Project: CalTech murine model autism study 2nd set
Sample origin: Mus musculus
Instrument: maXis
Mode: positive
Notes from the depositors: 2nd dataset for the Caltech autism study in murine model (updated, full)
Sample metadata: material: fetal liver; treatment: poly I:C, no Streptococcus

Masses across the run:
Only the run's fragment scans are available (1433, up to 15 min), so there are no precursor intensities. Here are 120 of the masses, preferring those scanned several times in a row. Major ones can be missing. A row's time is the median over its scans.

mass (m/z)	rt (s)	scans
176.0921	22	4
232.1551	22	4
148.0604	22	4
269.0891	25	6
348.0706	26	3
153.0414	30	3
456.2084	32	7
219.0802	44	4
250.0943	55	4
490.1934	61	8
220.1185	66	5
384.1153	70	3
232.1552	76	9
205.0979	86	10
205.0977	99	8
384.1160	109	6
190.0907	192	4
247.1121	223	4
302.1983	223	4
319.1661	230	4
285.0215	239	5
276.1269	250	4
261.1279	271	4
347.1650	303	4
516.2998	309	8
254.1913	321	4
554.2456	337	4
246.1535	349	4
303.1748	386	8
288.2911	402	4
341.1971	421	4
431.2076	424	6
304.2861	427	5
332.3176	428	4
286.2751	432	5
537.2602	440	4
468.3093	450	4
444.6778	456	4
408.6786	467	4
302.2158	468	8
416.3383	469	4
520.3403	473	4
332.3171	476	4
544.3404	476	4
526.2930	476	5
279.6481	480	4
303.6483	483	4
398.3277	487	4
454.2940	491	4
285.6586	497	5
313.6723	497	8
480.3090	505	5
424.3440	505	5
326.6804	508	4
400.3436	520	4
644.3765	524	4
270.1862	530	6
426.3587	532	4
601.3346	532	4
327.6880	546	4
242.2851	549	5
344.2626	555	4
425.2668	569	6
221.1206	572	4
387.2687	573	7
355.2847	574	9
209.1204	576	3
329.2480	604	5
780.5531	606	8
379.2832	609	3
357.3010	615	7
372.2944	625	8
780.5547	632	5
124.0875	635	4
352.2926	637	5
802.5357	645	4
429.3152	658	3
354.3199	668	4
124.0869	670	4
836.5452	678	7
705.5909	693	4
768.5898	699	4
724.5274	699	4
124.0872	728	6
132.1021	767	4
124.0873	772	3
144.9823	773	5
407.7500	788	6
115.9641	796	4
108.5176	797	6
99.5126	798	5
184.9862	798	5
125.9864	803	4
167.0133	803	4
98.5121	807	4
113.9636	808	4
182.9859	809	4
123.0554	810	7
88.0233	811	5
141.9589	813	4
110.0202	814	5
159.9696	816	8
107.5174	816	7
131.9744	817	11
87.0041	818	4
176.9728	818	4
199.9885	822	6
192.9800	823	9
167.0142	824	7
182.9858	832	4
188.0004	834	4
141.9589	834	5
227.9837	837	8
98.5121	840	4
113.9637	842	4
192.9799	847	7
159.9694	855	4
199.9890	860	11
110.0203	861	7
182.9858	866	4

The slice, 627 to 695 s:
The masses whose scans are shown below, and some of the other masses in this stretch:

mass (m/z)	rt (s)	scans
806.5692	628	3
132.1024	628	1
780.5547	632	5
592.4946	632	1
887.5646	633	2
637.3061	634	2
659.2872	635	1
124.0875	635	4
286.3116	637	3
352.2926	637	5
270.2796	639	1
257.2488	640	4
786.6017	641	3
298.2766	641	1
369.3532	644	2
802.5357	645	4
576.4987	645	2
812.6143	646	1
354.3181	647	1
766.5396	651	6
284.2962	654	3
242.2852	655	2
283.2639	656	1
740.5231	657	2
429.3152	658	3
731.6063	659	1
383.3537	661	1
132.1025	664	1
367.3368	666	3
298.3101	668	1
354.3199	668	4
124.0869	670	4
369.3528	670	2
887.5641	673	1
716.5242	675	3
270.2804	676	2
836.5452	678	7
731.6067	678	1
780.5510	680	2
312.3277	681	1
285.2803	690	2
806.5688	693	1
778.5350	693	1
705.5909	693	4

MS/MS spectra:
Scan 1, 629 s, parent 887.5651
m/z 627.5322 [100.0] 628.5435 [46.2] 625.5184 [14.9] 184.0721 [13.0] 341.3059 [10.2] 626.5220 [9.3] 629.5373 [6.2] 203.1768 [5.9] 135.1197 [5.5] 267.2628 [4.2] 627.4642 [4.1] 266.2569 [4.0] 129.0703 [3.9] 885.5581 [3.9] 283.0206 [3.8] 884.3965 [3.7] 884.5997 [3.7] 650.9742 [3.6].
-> Tentatively the lipid PI 38:4 (C47H83O13P, [M+H]+). Estimated probability 0.50.
Assigned peaks:
  628.5435 C41H72O4+•
  627.5322 C41H71O4+
  341.3059 C21H41O3+

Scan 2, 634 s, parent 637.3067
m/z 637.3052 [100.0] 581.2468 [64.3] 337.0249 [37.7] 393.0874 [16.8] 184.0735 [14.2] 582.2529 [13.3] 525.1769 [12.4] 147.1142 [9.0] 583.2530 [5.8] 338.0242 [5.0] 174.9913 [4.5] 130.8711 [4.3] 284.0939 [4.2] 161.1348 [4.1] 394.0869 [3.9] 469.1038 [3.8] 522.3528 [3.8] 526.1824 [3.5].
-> Ion formula probably C23H46N6NaO13+. A better scan would help confirm this. Estimated probability 0.57.
Assigned peaks:
  637.3052 C23H46N6NaO13+ (precursor)
  525.1769 C15H30N6NaO13+
  284.0939 C17H10N5+

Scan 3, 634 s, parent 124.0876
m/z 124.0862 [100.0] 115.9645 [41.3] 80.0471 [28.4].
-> Ion formula probably C6H10N3+. A better scan would help confirm this.

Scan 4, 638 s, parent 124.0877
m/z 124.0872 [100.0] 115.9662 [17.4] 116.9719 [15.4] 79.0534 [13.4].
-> Ion formula probably C6H10N3+. A better scan would help confirm this.

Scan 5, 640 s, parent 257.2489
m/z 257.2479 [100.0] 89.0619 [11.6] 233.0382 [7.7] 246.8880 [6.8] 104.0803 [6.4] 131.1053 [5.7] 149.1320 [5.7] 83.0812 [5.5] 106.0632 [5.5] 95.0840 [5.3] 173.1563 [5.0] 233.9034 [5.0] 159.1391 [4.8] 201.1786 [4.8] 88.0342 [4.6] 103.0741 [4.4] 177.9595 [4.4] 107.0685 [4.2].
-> Ion formula C16H33O2+; adduct and structure open. A better scan would help confirm this.

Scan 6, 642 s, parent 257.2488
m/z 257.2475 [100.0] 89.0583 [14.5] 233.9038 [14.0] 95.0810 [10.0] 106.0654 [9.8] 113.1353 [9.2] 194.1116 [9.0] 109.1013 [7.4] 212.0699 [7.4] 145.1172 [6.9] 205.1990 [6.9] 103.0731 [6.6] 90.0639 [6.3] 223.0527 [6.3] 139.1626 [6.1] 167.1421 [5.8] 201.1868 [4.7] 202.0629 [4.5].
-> Ion C16H33O2+, likely [M+H]+ of C16H32O2; structure open.

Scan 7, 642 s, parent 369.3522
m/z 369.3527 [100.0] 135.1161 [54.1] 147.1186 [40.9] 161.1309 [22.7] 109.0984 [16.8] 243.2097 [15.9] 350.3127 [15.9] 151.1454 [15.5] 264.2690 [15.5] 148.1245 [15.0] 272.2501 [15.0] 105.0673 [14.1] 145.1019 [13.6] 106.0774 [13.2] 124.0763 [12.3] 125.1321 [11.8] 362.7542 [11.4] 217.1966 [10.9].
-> Ion formula probably C27H45+.

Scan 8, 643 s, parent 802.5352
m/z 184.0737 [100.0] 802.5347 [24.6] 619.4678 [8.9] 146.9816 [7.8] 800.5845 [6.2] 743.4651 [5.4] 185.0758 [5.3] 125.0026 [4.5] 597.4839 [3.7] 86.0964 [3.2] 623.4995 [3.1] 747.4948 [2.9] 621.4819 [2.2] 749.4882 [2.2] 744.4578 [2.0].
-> Ion formula C44H78NNaO8P+; adduct and structure open. Estimated probability 0.94. Likely class: Glycerophospholipids.
Assigned peaks:
  802.5347 C44H78NNaO8P+ (precursor)
  743.4651 C41H69NaO8P+ loss of C3H9N
  146.9816 C2H5NaO4P+

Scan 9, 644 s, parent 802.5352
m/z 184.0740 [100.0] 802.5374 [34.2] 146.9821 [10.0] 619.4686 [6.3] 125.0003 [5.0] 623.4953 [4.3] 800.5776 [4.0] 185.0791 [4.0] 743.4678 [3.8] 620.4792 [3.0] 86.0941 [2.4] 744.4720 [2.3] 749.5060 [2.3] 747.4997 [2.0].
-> Ion formula probably C44H78NNaO8P+. Estimated probability 0.87.
Assigned peaks:
  802.5374 C44H78NNaO8P+ (precursor)
  146.9821 C2H5NaO4P+

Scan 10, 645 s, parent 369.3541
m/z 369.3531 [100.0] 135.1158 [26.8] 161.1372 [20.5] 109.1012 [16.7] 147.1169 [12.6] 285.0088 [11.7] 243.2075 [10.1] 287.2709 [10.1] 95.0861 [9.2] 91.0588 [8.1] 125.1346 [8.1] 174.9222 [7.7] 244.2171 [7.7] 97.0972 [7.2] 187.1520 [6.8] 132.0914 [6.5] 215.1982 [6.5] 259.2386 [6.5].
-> Ion formula C27H45+; adduct and structure open. A better scan would help confirm this.

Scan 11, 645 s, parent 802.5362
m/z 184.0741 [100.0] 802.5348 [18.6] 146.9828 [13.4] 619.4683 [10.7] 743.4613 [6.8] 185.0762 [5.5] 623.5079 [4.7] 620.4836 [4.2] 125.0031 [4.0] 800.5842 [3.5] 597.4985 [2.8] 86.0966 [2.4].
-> Ion formula probably C44H78NNaO8P+. Estimated probability 0.87.
Assigned peaks:
  802.5348 C44H78NNaO8P+ (precursor)
  743.4613 C41H69NaO8P+ loss of C3H9N

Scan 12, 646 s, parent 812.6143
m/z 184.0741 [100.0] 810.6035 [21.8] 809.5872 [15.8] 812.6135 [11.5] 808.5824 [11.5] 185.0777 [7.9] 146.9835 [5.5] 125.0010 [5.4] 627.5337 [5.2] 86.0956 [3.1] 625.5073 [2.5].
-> Ion C46H87NO8P+, likely [M+H]+ of C46H86NO8P; structure open. Estimated probability 0.98.
Assigned peaks:
  812.6135 C46H87NO8P+ (precursor)
  627.5337 C41H71O4+
  184.0741 C5H15NO4P+
  146.9835 C4H4O4P+

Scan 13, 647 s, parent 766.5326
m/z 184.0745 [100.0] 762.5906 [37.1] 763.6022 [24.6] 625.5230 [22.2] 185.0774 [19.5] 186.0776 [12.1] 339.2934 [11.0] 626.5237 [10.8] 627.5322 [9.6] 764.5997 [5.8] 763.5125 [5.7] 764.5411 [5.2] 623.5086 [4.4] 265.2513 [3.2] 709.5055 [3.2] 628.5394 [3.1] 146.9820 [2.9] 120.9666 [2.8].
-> Ion C43H77NO8P+, likely [M+H]+ of C43H76NO8P; structure open. Estimated probability 0.79. Likely class: Glycerophospholipids.
Assigned peaks:
  627.5322 C41H71O4+
  339.2934 C24H37N+•

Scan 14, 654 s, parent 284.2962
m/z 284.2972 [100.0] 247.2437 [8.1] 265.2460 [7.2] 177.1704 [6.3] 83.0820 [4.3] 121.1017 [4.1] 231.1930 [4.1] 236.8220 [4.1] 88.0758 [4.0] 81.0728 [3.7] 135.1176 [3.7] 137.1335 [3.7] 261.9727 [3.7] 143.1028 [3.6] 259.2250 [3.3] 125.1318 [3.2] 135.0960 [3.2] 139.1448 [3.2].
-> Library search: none. No formula scored well. Fragments with one fitting formula: 88.0758 C4H10NO+.

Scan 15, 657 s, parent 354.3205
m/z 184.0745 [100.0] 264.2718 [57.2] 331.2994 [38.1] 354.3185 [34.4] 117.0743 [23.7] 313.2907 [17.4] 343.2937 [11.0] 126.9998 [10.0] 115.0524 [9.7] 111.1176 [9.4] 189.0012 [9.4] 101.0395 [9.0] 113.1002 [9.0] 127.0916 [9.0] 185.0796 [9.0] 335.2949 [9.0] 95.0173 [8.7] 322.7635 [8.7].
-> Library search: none. No formula scored well. Fragments with one fitting formula: 111.1176 C8H15+, 101.0395 C8H5+.

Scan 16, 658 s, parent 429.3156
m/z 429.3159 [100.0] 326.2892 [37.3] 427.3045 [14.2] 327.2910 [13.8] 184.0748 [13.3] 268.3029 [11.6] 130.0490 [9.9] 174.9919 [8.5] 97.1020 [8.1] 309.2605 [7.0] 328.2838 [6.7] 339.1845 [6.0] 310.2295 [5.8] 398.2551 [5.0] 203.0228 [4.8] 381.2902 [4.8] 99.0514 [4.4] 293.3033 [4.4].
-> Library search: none. No formula scored well. Fragments with one fitting formula: 130.0490 C5H8NO3+, 97.1020 C7H13+.

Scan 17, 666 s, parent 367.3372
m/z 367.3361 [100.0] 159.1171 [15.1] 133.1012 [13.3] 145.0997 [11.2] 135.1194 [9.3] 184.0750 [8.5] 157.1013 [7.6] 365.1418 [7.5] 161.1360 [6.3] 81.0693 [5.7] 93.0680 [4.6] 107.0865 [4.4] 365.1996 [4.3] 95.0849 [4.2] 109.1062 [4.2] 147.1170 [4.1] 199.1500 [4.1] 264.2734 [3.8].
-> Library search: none. No formula scored well. Fragments with one fitting formula: 159.1171 C12H15+, 157.1013 C12H13+, 147.1170 C11H15+, 133.1012 C10H13+, 95.0849 C7H11+, 81.0693 C6H9+.

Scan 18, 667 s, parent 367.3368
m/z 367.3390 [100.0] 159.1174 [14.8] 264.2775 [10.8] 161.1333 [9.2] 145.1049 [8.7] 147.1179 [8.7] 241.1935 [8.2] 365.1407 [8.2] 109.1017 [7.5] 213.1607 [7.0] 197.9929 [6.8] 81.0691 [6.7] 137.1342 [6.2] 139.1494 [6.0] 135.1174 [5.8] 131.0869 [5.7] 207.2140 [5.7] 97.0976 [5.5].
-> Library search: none. No formula scored well. Fragments with one fitting formula: 161.1333 C12H17+, 159.1174 C12H15+, 135.1174 C10H15+, 109.1017 C8H13+, 81.0691 C6H9+.

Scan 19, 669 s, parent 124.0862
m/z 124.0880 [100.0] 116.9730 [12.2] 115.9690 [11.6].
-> Ion formula probably C6H10N3+. A better scan would help confirm this.

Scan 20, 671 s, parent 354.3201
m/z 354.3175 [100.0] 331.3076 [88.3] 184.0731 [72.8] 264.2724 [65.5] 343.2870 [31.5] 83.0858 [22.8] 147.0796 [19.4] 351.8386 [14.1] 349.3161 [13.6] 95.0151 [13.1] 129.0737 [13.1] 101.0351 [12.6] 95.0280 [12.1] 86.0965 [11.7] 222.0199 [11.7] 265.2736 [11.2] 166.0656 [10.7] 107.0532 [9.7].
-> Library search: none. No formula scored well. Fragments with one fitting formula: 86.0965 C5H12N+, 83.0858 C6H11+.

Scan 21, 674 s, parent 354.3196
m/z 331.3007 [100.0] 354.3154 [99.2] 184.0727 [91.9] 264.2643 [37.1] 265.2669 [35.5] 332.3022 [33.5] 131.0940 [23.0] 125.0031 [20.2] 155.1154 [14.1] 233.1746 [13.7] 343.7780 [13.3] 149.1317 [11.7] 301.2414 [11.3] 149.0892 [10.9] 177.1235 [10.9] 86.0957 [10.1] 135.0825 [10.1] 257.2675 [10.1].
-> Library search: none. No formula scored well. Fragments with one fitting formula: 149.1317 C11H17+, 86.0957 C5H12N+.

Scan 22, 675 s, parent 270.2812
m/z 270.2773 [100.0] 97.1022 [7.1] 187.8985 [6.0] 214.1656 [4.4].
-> Ion formula probably C17H36NO+. A better scan would help confirm this.

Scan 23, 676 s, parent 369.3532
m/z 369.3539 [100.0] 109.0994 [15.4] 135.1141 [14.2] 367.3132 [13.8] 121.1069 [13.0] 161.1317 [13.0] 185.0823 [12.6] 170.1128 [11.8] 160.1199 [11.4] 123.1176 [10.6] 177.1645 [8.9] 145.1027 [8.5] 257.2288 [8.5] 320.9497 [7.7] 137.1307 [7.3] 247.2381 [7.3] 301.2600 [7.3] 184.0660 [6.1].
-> Ion formula probably C27H45+. A better scan would help confirm this.

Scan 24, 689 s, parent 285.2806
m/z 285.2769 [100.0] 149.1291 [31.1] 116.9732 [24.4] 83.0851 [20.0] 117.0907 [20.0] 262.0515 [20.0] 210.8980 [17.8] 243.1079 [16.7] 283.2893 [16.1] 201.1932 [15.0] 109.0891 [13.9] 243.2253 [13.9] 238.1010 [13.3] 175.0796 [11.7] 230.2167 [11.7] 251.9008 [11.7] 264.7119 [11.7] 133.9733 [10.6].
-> Ion formula probably C18H37O2+. A better scan would help confirm this. Some main peaks are unassigned, so the spectrum may be mixed.

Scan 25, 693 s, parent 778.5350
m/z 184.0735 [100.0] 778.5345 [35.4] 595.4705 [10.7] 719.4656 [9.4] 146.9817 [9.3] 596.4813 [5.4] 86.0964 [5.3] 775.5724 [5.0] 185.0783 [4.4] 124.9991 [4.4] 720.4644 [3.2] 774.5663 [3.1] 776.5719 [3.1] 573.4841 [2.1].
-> [M+H]+ of PC 36:6, C44H76NO8P. Estimated probability 0.99.
Assigned peaks:
  778.5345 C44H77NO8P+ (precursor)
  719.4656 C41H68O8P+ loss of C3H9N
  184.0735 C5H15NO4P+
  124.9991 C2H6O4P+
  86.0964 C5H12N+

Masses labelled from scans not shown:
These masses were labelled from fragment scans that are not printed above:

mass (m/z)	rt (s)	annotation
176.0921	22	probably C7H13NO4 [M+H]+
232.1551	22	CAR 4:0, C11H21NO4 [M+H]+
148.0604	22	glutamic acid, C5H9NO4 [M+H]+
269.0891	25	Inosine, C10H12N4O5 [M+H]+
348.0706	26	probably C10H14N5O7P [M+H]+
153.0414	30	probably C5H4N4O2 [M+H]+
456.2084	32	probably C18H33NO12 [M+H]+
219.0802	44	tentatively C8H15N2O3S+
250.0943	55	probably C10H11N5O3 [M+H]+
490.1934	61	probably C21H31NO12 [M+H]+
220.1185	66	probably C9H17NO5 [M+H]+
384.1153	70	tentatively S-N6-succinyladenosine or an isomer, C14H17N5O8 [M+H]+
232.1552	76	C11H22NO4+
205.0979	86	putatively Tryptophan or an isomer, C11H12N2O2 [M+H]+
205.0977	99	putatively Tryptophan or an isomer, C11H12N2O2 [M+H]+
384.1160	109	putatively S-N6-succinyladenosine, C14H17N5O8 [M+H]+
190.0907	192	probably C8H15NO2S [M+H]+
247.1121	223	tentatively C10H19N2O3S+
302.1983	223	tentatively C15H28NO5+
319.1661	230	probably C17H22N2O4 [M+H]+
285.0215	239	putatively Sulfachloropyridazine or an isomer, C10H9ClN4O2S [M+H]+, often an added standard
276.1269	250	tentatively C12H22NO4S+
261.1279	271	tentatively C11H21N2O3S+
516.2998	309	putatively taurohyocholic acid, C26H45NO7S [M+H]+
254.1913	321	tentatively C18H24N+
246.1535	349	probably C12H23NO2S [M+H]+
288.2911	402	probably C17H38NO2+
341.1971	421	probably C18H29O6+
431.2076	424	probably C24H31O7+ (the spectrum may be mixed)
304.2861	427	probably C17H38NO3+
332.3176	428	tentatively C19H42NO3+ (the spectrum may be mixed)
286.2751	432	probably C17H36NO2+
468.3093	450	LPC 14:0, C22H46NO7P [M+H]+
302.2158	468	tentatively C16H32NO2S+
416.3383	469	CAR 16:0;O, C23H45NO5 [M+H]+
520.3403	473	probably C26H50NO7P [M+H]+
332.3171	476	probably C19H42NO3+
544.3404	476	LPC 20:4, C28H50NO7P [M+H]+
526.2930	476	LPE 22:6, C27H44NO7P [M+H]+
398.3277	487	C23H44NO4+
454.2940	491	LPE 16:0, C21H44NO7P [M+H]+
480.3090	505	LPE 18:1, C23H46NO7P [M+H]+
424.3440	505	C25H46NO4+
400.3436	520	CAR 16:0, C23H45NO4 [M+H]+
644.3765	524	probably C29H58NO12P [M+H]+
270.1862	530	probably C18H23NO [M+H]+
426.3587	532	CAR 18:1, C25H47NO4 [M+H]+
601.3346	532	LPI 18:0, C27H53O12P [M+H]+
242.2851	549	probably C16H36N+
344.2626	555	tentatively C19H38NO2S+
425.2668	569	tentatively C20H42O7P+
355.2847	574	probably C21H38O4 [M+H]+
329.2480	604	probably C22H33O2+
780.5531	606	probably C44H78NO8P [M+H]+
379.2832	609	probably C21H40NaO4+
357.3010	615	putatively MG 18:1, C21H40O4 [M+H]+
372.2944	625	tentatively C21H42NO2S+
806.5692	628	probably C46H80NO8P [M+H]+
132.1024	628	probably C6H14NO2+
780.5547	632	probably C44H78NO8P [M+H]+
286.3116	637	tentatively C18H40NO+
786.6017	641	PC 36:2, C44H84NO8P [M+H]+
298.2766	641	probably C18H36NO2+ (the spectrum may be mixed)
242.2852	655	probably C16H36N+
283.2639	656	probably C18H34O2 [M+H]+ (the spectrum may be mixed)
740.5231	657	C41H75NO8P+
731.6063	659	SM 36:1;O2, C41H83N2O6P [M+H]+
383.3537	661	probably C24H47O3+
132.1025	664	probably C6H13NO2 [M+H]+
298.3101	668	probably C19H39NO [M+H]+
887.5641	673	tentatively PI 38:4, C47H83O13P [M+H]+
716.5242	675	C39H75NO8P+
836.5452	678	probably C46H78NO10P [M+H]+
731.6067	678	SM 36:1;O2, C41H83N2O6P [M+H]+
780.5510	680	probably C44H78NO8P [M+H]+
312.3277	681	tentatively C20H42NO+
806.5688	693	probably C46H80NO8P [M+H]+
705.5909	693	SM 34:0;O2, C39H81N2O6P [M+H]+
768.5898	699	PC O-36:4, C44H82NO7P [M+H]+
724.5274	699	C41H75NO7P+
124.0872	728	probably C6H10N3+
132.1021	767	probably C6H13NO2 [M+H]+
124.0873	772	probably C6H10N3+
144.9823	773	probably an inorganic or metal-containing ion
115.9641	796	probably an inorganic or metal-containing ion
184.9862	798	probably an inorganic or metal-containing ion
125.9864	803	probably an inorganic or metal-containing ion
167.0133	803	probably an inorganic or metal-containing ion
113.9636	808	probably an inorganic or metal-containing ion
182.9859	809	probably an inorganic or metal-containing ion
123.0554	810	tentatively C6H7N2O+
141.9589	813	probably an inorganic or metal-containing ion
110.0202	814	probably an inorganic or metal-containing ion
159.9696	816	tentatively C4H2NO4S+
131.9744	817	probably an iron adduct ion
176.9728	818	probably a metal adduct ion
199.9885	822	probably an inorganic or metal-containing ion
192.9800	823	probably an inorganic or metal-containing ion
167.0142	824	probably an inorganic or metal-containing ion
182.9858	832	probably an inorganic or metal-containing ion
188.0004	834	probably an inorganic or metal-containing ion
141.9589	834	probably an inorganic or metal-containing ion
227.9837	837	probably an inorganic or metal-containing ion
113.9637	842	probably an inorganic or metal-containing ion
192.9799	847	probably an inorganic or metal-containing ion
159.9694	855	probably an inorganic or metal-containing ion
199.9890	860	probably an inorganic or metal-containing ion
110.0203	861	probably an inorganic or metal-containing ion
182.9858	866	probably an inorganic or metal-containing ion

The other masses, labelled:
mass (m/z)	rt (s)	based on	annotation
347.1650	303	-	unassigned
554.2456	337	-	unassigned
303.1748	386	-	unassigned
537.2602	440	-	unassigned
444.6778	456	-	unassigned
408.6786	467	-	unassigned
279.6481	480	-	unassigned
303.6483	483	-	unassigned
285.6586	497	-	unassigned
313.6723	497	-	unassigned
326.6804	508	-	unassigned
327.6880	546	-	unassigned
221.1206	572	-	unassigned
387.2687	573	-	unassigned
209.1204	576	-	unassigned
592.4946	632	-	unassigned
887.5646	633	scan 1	tentatively PI 38:4, C47H83O13P [M+H]+
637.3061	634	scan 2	tentatively C23H46N6NaO13+
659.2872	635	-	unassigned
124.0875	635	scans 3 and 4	tentatively C6H10N3+
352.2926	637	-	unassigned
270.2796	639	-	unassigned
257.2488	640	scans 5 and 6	probably C16H32O2 [M+H]+
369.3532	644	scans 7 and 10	tentatively C27H45+
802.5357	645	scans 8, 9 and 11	C44H78NNaO8P+
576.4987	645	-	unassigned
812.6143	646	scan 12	probably C46H86NO8P [M+H]+
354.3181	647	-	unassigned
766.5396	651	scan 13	probably C43H76NO8P [M+H]+
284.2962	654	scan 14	unassigned
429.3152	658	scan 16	unassigned
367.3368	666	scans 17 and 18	unassigned
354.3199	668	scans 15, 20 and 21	unassigned
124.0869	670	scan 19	tentatively C6H10N3+
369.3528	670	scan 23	tentatively C27H45+
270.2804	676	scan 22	tentatively C17H36NO+
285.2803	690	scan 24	tentatively C18H37O2+ (the spectrum may be mixed)
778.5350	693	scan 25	PC 36:6, C44H76NO8P [M+H]+
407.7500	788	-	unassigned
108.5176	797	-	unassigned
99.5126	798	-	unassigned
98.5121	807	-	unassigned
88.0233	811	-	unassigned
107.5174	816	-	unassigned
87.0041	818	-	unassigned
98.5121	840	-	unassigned